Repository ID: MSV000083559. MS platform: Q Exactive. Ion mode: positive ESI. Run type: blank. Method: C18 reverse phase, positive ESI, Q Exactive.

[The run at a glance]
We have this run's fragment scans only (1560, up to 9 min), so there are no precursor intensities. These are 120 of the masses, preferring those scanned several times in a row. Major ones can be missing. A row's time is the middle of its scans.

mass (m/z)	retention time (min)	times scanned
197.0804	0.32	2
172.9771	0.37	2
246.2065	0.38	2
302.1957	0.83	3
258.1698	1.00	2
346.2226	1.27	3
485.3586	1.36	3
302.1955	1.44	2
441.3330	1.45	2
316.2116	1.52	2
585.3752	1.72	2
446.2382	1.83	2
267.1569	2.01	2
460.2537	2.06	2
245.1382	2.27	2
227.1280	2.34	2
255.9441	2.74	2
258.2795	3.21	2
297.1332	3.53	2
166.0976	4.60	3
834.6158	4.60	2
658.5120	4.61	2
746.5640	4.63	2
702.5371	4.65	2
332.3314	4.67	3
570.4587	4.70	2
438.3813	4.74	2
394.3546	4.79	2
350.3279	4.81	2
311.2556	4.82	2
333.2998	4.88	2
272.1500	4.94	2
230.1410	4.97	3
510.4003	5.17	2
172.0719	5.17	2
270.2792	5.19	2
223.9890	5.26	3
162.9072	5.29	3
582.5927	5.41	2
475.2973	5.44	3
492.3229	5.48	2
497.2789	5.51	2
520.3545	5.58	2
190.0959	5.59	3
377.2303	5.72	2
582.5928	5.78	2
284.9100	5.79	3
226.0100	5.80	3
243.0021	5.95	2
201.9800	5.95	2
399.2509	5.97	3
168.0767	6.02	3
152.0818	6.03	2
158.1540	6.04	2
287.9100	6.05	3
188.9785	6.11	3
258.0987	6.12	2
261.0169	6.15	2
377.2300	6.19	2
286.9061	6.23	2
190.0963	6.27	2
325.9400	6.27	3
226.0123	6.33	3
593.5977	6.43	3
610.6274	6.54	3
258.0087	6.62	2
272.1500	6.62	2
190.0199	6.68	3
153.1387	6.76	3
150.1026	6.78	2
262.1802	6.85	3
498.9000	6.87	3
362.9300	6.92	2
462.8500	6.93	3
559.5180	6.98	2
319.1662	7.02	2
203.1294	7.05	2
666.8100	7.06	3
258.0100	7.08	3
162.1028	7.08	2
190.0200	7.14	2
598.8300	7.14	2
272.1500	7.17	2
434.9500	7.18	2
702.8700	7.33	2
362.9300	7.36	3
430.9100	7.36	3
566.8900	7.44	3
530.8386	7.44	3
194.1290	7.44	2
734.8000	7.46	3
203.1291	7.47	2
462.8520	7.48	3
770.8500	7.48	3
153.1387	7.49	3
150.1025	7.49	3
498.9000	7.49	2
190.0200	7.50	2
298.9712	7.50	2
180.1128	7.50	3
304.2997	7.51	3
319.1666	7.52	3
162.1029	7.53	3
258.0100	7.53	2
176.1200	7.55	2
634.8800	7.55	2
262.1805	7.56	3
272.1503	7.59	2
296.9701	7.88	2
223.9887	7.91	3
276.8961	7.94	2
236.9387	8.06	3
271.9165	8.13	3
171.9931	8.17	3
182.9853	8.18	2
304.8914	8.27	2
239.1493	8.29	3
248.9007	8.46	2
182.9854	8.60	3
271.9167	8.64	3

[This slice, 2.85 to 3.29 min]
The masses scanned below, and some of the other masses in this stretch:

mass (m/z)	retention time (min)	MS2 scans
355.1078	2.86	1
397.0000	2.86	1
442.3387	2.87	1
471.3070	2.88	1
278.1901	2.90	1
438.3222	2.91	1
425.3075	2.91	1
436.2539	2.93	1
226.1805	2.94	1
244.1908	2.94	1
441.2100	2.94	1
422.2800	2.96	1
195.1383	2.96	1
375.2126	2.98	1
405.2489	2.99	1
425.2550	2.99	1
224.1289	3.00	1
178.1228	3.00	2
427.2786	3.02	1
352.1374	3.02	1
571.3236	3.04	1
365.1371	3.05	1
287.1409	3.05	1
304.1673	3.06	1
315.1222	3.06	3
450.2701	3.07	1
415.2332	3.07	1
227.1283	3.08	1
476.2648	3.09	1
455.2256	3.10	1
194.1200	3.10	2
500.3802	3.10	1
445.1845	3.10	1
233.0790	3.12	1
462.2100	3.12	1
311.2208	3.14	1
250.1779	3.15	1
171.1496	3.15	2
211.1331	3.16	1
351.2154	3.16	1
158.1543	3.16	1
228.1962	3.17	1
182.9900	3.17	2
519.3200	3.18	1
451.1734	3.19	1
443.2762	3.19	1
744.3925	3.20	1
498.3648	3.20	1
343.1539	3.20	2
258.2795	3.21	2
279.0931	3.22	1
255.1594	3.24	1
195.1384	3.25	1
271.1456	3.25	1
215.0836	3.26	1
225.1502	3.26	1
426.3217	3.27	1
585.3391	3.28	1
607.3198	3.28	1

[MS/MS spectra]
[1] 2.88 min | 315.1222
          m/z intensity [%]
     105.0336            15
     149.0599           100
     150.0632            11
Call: [M+H]+ of C18H18O5, probably Diethylene glycol dibenzoate, O=C(OCCOCCOC(=O)c1ccccc1)c1ccccc1.
Peak assignments: 149.0599 C9H9O2+; 105.0336 C7H5O+ benzoyl
Structure candidates for C18H18O5 [M+H]+, most likely first: Diethylene glycol dibenzoate, O=C(OCCOCCOC(=O)c1ccccc1)c1ccccc1 0.84; something else 0.16

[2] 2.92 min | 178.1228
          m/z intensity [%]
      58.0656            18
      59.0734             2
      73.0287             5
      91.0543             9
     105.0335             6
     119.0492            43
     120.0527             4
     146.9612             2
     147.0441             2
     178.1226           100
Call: Likely formula C11H16NO ([M]+, ion C11H16NO+).
Peak assignments: 178.1226 precursor; 119.0492 C8H7O+ loss of C3H9N; 105.0335 C7H5O+ loss of C4H11N; 91.0543 C7H7+ loss of C4H9NO; 58.0656 C3H8N+
Structure candidates for C11H16NO [M]+, most likely first: trimethyl(phenacyl)azanium, C[N+](C)(C)CC(=O)c1ccccc1 0.52; something else 0.48

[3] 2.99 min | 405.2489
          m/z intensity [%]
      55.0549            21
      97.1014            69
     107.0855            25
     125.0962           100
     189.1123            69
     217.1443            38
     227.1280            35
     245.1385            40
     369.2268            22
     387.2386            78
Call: Tentative composition C20H37O8+.
Peak assignments: 387.2386 C20H35O7+ loss of H2O; 369.2268 C20H33O6+ loss of 2 H2O; 245.1385 C12H21O5+; 227.1280 C12H19O4+; 217.1443 C11H21O4+; 189.1123 C9H17O4+; 125.0962 C8H13O+; 107.0855 C8H11+; 97.1014 C7H13+; 55.0549 C4H7+

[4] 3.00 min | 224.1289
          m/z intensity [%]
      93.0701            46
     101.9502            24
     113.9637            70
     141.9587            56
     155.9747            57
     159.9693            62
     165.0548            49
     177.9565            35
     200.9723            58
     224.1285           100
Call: Ion formula C12H18NO3+; adduct and structure open. This scan alone may not settle the call. Much of the strong signal is not assigned to this ion.

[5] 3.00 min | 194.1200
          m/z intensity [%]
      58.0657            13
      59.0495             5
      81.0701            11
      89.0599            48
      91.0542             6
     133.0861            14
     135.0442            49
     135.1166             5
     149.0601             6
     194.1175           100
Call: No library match. No confident formula. Small ions: 89.0599 C4H9O2+, 59.0495 C3H7O+, 58.0657 C3H8N+.

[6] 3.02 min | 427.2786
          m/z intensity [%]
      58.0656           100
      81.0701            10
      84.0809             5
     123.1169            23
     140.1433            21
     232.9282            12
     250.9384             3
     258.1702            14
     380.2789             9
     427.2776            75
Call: Likely formula C22H38N2O6 ([M+H]+, ion C22H39N2O6+).
Peak assignments: 427.2776 precursor; 258.1702 C13H24NO4+; 140.1433 C9H18N+; 123.1169 C9H15+; 84.0809 C5H10N+; 81.0701 C6H9+; 58.0656 C3H8N+

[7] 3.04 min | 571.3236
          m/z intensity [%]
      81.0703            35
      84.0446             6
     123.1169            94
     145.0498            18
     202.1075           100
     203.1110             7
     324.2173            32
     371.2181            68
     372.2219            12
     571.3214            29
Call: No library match. Tentative formulas, best first: C28H47N2O10+, score 0.74. Under C28H47N2O10+: fragments: 371.2181 C18H31N2O6+, 324.2173 C18H30NO4+, 202.1075 C9H16NO4+, 145.0498 C6H9O4+, 123.1169 C9H15+, 84.0446 C4H6NO+, 81.0703 C6H9+.

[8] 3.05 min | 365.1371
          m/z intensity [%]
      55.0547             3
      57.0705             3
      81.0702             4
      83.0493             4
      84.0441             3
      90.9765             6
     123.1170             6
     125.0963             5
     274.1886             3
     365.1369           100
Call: Tentative composition C20H22NaO5+. This scan alone may not settle the call.
Peak assignments: 365.1369 precursor; 125.0963 C8H13O+; 123.1170 C9H15+; 83.0493 C5H7O+; 81.0702 C6H9+; 57.0705 C4H9+; 55.0547 C4H7+

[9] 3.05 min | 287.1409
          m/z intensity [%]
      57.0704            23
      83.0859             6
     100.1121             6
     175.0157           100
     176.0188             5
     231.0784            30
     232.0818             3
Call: Likely formula C14H23O4P ([M+H]+, ion C14H24O4P+).
Peak assignments: 231.0784 C10H16O4P+ loss of C4H8; 175.0157 C6H8O4P+; 83.0859 C6H11+; 57.0704 C4H9+

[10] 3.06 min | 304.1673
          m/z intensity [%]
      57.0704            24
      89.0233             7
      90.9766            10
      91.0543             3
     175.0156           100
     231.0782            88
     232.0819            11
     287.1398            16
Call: Elutes with scan 9, and together they fit one molecule, C14H23O4P, as [M+H]+ there and [M+NH4]+ here. That would make the ion C14H27NO4P+.
Peak assignments: 287.1398 C14H24O4P+ loss of NH3; 231.0782 C10H16O4P+ loss of C4H11N; 175.0156 C6H8O4P+; 57.0704 C4H9+
Structure candidates for C14H23O4P [M+NH4]+, most likely first: dibutyl phenyl phosphate, CCCCOP(=O)(OCCCC)Oc1ccccc1 0.10; (2,4-ditert-butylphenyl) dihydrogen phosphate, CC(C)(C)c1ccc(OP(=O)(O)O)c(C(C)(C)C)c1 0.09; (3,5-ditert-butylphenyl) dihydrogen phosphate, CC(C)(C)c1cc(OP(=O)(O)O)cc(C(C)(C)C)c1 0.05; something else 0.76

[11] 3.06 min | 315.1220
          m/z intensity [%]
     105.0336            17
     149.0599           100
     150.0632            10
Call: [M+H]+ of C18H18O5, probably Diethylene glycol dibenzoate, O=C(OCCOCCOC(=O)c1ccccc1)c1ccccc1.
Peak assignments: 149.0599 C9H9O2+; 105.0336 C7H5O+ benzoyl
Structure candidates for C18H18O5 [M+H]+, most likely first: Diethylene glycol dibenzoate, O=C(OCCOCCOC(=O)c1ccccc1)c1ccccc1 0.84; something else 0.16

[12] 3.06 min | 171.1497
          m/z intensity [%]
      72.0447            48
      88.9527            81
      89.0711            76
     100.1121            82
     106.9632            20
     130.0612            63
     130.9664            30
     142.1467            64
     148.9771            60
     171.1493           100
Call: Likely formula C9H18N2O ([M+H]+, ion C9H19N2O+).
Peak assignments: 171.1493 precursor; 100.1121 C6H14N+ loss of C3H5NO; 89.0711 C3H9N2O+ loss of C6H10; 72.0447 C3H6NO+ loss of C6H13N
Structure candidates for C9H18N2O [M+H]+, most likely first: 3-Cyclohexyl-1,1-dimethylurea, CN(C)C(=O)NC1CCCCC1 0.32; 1-Cyclohexyl-3-ethylurea, CCNC(=O)NC1CCCCC1 0.04; something else 0.64

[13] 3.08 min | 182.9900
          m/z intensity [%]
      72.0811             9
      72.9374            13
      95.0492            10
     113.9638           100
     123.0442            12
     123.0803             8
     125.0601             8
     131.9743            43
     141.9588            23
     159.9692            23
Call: Reads as inorganic or metal-containing ion. This scan alone may not settle the call.

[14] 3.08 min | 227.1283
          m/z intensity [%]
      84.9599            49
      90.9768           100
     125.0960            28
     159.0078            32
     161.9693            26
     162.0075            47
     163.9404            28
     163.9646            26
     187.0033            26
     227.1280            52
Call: Ion formula C12H19O4+; adduct and structure open. This scan alone may not settle the call. Much of the strong signal is not assigned to this ion.

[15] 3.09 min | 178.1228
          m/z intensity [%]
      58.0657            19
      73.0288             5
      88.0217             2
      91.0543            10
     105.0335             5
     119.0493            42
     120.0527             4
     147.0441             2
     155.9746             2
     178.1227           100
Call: Likely formula C11H16NO ([M]+, ion C11H16NO+).
Peak assignments: 178.1227 precursor; 119.0493 C8H7O+ loss of C3H9N; 105.0335 C7H5O+ loss of C4H11N; 91.0543 C7H7+ loss of C4H9NO; 58.0657 C3H8N+
Structure candidates for C11H16NO [M]+, most likely first: trimethyl(phenacyl)azanium, C[N+](C)(C)CC(=O)c1ccccc1 0.52; something else 0.48

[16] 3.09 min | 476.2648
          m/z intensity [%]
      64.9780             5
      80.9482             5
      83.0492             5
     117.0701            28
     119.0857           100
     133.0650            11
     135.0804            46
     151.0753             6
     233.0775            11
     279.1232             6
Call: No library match. No confident formula. Small ions: 119.0857 C9H11+, 117.0701 C9H9+.

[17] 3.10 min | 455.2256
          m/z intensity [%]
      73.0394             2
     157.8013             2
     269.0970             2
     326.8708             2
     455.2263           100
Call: Ion formula C21H36NaO9+; adduct and structure open. This scan alone may not settle the call.

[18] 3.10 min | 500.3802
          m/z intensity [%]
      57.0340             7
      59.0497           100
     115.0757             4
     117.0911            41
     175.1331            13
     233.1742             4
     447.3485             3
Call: [M+NH4]+ of C24H50O9, probably PPG (8), CC(O)COC(C)COC(C)COC(C)COC(C)COC(C)COC(C)COC(C)CO.
Peak assignments: 175.1331 C9H19O3+; 117.0911 C6H13O2+; 59.0497 C3H7O+; 57.0340 C3H5O+
Structure candidates for C24H50O9 [M+NH4]+, most likely first: PPG (8), CC(O)COC(C)COC(C)COC(C)COC(C)COC(C)COC(C)COC(C)CO 0.72; CC(O)COC(C)COC(C)COC(C)COCC(C)OCC(C)OCC(C)OCC(C)O 0.06; something else 0.22

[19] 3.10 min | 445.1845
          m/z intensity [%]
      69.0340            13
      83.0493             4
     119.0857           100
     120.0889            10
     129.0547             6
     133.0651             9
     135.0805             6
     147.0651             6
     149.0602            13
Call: Likely formula C24H28O8 ([M+H]+, ion C24H29O8+).
Peak assignments: 149.0602 C9H9O2+; 147.0651 C6H11O4+; 135.0805 C9H11O+; 133.0651 C9H9O+; 129.0547 C6H9O3+; 119.0857 C9H11+; 69.0340 C4H5O+

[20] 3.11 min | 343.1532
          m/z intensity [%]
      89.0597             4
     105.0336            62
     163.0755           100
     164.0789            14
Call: [M+H]+ of C20H22O5; best candidate, uncertain: Di(propylene glycol) dibenzoate, CC(COCC(C)OC(=O)c1ccccc1)OC(=O)c1ccccc1. Likely class: Benzene and substituted derivatives.
Peak assignments: 163.0755 C10H11O2+; 105.0336 C7H5O+
Structure candidates for C20H22O5 [M+H]+, most likely first: Di(propylene glycol) dibenzoate, CC(COCC(C)OC(=O)c1ccccc1)OC(=O)c1ccccc1 0.61; 2-(2-benzoyloxypropoxy)propyl benzoate, CC(COC(=O)c1ccccc1)OCC(C)OC(=O)c1ccccc1 0.11; 3-(3-benzoyloxypropoxy)propyl benzoate, O=C(OCCCOCCCOC(=O)c1ccccc1)c1ccccc1 0.10; 2-(1-benzoyloxypropan-2-yloxy)propyl benzoate, CC(COC(=O)c1ccccc1)OC(C)COC(=O)c1ccccc1 0.09; something else 0.09

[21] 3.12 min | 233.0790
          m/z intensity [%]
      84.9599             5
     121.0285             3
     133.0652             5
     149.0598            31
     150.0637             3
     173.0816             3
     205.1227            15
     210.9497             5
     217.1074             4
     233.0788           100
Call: [M+Na]+ of C11H14O4; best candidate, uncertain: 2-(2-Hydroxyethoxy)ethyl benzoate, O=C(OCCOCCO)c1ccccc1. Likely class: Benzene and substituted derivatives. This ion alone may not settle the call.
Peak assignments: 233.0788 precursor; 173.0816 C8H13O4+ loss of C3HNa; 149.0598 C9H9O2+ loss of C2H5NaO2; 133.0652 C9H9O+; 121.0285 C7H5O2+

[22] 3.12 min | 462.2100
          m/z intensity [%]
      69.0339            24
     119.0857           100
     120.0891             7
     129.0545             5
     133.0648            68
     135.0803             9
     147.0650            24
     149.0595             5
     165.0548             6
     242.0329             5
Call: Comes out with scan 19, and together they fit one molecule, C24H28O8, as [M+H]+ there and [M+NH4]+ here. The ion is then C24H32NO8+.
Peak assignments: 165.0548 C9H9O3+; 149.0595 C9H9O2+; 147.0650 C6H11O4+; 135.0803 C9H11O+; 133.0648 C9H9O+; 129.0545 C6H9O3+; 119.0857 C9H11+; 69.0339 C4H5O+

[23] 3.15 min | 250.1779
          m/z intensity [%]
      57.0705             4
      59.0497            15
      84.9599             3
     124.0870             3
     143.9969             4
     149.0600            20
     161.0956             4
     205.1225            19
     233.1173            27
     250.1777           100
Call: Ion formula C13H25NNaO2+; adduct and structure open. This ion alone may not settle the call.

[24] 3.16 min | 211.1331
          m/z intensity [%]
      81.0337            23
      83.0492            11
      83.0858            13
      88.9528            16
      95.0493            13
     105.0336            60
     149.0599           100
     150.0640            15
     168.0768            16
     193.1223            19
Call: Likely formula C12H18O3 ([M+H]+, ion C12H19O3+).
Peak assignments: 193.1223 C12H17O2+ loss of H2O; 149.0599 C9H9O2+; 105.0336 C7H5O+; 95.0493 C6H7O+; 83.0858 C6H11+; 83.0492 C5H7O+; 81.0337 C5H5O+
Structure candidates for C12H18O3 [M+H]+, most likely first: Jasmonic acid, CCC=CCC1C(=O)CCC1CC(=O)O 0.13; something else 0.87

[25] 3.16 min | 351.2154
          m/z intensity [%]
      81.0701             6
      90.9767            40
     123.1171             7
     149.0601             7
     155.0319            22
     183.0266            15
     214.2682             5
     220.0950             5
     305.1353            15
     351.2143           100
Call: Tentative composition C20H31O5+. This scan alone may not settle the call.

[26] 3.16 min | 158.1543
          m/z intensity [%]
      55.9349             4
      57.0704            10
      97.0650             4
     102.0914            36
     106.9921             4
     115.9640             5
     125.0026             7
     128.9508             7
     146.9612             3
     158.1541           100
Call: Likely formula C9H19NO ([M+H]+, ion C9H20NO+).
Peak assignments: 158.1541 precursor; 102.0914 C5H12NO+ loss of C4H8; 57.0704 C4H9+
Structure candidates for C9H19NO [M+H]+, most likely first: 3-methyl-N-(2-methylpropyl)butanamide, CC(C)CNC(=O)CC(C)C 0.06; N-(2-methylpropyl)pentanamide, CCCCC(=O)NCC(C)C 0.06; N,N-dibutylformamide, CCCCN(C=O)CCCC 0.05; something else 0.83

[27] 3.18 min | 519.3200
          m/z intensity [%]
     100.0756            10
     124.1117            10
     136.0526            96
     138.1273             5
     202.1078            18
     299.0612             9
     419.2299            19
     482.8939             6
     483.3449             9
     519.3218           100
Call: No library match. Tentative formulas, best first: C25H48N2O7P+, score 0.33. Small ions: 138.1273 C9H16N+, 124.1117 C8H14N+.

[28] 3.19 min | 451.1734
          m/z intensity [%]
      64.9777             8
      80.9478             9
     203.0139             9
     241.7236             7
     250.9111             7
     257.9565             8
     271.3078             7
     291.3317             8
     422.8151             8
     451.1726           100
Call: Tentative composition C24H28NaO7+. This ion alone may not settle the call.

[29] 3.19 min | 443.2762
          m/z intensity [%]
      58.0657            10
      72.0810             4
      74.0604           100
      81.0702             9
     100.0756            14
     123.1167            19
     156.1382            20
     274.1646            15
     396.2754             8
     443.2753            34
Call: Likely formula C22H38N2O7 ([M+H]+, ion C22H39N2O7+).
Peak assignments: 443.2753 precursor; 274.1646 C13H24NO5+; 156.1382 C9H18NO+; 123.1167 C9H15+; 100.0756 C5H10NO+; 81.0702 C6H9+; 74.0604 C3H8NO+; 72.0810 C4H10N+; 58.0657 C3H8N+

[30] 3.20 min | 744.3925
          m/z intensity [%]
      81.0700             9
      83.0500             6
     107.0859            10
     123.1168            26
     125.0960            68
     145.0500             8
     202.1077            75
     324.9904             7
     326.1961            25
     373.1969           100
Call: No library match. Tentative formulas, best first: C33H63NO15P+, score 0.17. Small ions: 123.1168 C9H15+, 107.0859 C8H11+, 83.0500 C5H7O+, 81.0700 C6H9+.

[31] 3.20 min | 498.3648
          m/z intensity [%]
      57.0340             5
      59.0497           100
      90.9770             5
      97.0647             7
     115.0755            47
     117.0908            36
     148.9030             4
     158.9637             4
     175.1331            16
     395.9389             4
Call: Likely formula C24H48O9 ([M+NH4]+, ion C24H52NO9+). Likely class: Organooxygen compounds.
Peak assignments: 175.1331 C9H19O3+; 117.0908 C6H13O2+; 115.0755 C6H11O2+; 97.0647 C6H9O+; 59.0497 C3H7O+; 57.0340 C3H5O+

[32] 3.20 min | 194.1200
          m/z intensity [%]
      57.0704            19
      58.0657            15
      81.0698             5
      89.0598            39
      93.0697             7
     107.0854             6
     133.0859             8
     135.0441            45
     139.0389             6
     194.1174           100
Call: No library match. No confident formula. Small ions: 89.0598 C4H9O2+, 58.0657 C3H8N+, 57.0704 C4H9+.

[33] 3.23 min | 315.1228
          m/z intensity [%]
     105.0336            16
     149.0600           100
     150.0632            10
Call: [M+H]+ of C18H18O5, probably Diethylene glycol dibenzoate, O=C(OCCOCCOC(=O)c1ccccc1)c1ccccc1.
Peak assignments: 149.0600 C9H9O2+; 105.0336 C7H5O+ benzoyl
Structure candidates for C18H18O5 [M+H]+, most likely first: Diethylene glycol dibenzoate, O=C(OCCOCCOC(=O)c1ccccc1)c1ccccc1 0.84; something else 0.16

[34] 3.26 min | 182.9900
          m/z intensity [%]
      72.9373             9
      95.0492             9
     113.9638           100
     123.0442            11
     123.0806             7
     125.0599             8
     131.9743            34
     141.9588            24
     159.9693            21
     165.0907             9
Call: Reads as inorganic or metal-containing ion. This scan alone may not settle the call.

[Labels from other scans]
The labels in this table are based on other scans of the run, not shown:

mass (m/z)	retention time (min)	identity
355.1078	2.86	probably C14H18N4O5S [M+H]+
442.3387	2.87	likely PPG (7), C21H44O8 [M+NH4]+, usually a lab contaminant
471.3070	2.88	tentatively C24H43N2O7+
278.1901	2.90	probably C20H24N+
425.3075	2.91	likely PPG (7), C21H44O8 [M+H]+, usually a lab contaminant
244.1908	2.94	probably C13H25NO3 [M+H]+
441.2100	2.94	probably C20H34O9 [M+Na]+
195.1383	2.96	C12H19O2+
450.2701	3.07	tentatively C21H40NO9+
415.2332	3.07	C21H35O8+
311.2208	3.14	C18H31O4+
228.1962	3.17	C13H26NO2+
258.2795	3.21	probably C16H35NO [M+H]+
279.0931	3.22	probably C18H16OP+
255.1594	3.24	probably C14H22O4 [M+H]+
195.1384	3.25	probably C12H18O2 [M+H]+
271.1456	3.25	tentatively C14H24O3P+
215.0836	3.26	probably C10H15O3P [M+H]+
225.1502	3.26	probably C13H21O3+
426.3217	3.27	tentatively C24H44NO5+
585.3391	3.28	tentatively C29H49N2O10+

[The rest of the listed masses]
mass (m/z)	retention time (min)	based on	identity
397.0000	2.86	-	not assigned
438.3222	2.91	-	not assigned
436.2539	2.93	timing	probably [M+NH4]+ of the molecule that gives 441.2100 (C20H34O9)
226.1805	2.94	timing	probably [M+H-H2O]+ of the molecule that gives 244.1908 (C13H25NO3)
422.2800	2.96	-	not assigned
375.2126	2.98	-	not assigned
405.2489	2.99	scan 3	tentatively C20H37O8+
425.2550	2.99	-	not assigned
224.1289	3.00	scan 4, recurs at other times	probably C12H18NO3+ (the spectrum may be mixed) (perhaps background, or a peak's tail)
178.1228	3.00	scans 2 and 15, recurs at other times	probably C11H16NO [M]+ (perhaps background, or a peak's tail)
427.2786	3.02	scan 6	probably C22H38N2O6 [M+H]+
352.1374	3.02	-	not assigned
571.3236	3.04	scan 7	not assigned
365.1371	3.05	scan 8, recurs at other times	tentatively C20H22NaO5+ (perhaps background, or a peak's tail)
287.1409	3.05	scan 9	probably C14H23O4P [M+H]+
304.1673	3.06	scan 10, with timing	probably [M+NH4]+ of the molecule that gives 287.1409 (C14H23O4P)
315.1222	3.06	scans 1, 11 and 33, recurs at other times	likely Diethylene glycol dibenzoate, C18H18O5 [M+H]+, usually a lab contaminant (perhaps background, or a peak's tail)
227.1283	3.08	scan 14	probably C12H19O4+ (the spectrum may be mixed)
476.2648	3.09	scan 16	not assigned
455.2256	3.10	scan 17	probably C21H36NaO9+
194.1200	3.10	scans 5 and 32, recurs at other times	not assigned (perhaps background, or a peak's tail)
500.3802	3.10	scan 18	likely PPG (8), C24H50O9 [M+NH4]+, usually a lab contaminant
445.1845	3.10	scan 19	probably C24H28O8 [M+H]+
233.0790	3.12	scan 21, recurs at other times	tentatively 2-(2-Hydroxyethoxy)ethyl benzoate, C11H14O4 [M+Na]+, usually a lab contaminant (perhaps background, or a peak's tail)
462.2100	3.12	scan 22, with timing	probably [M+NH4]+ of the molecule that gives 445.1845 (C24H28O8)
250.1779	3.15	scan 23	probably C13H25NNaO2+
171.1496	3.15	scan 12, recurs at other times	probably C9H18N2O [M+H]+ (perhaps background, or a peak's tail)
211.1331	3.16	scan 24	probably C12H18O3 [M+H]+
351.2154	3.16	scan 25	tentatively C20H31O5+
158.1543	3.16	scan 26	probably C9H19NO [M+H]+
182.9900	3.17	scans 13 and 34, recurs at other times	probably an inorganic or metal-containing ion (perhaps background, or a peak's tail)
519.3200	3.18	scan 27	not assigned
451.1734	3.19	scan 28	tentatively C24H28NaO7+
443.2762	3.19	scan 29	probably C22H38N2O7 [M+H]+
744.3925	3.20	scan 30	not assigned
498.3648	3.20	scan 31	probably C24H48O9 [M+NH4]+
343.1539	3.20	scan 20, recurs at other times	tentatively Di(propylene glycol) dibenzoate, C20H22O5 [M+H]+, usually a lab contaminant (perhaps background, or a peak's tail)
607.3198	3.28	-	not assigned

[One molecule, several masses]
- At 2.94 min, 2 masses probably come from one molecule, C13H25NO3: 244.1908 [M+H]+ and 226.1805 [M+H-H2O]+.
- At 2.94 min, 2 masses probably come from one molecule, C20H34O9: 441.2100 [M+Na]+ and 436.2539 [M+NH4]+.
- At 3.05 min, 2 masses probably come from one molecule, C14H23O4P: 287.1409 [M+H]+ and 304.1673 [M+NH4]+.
- At 3.10 min, 2 masses probably come from one molecule, C24H28O8: 445.1845 [M+H]+ and 462.2100 [M+NH4]+.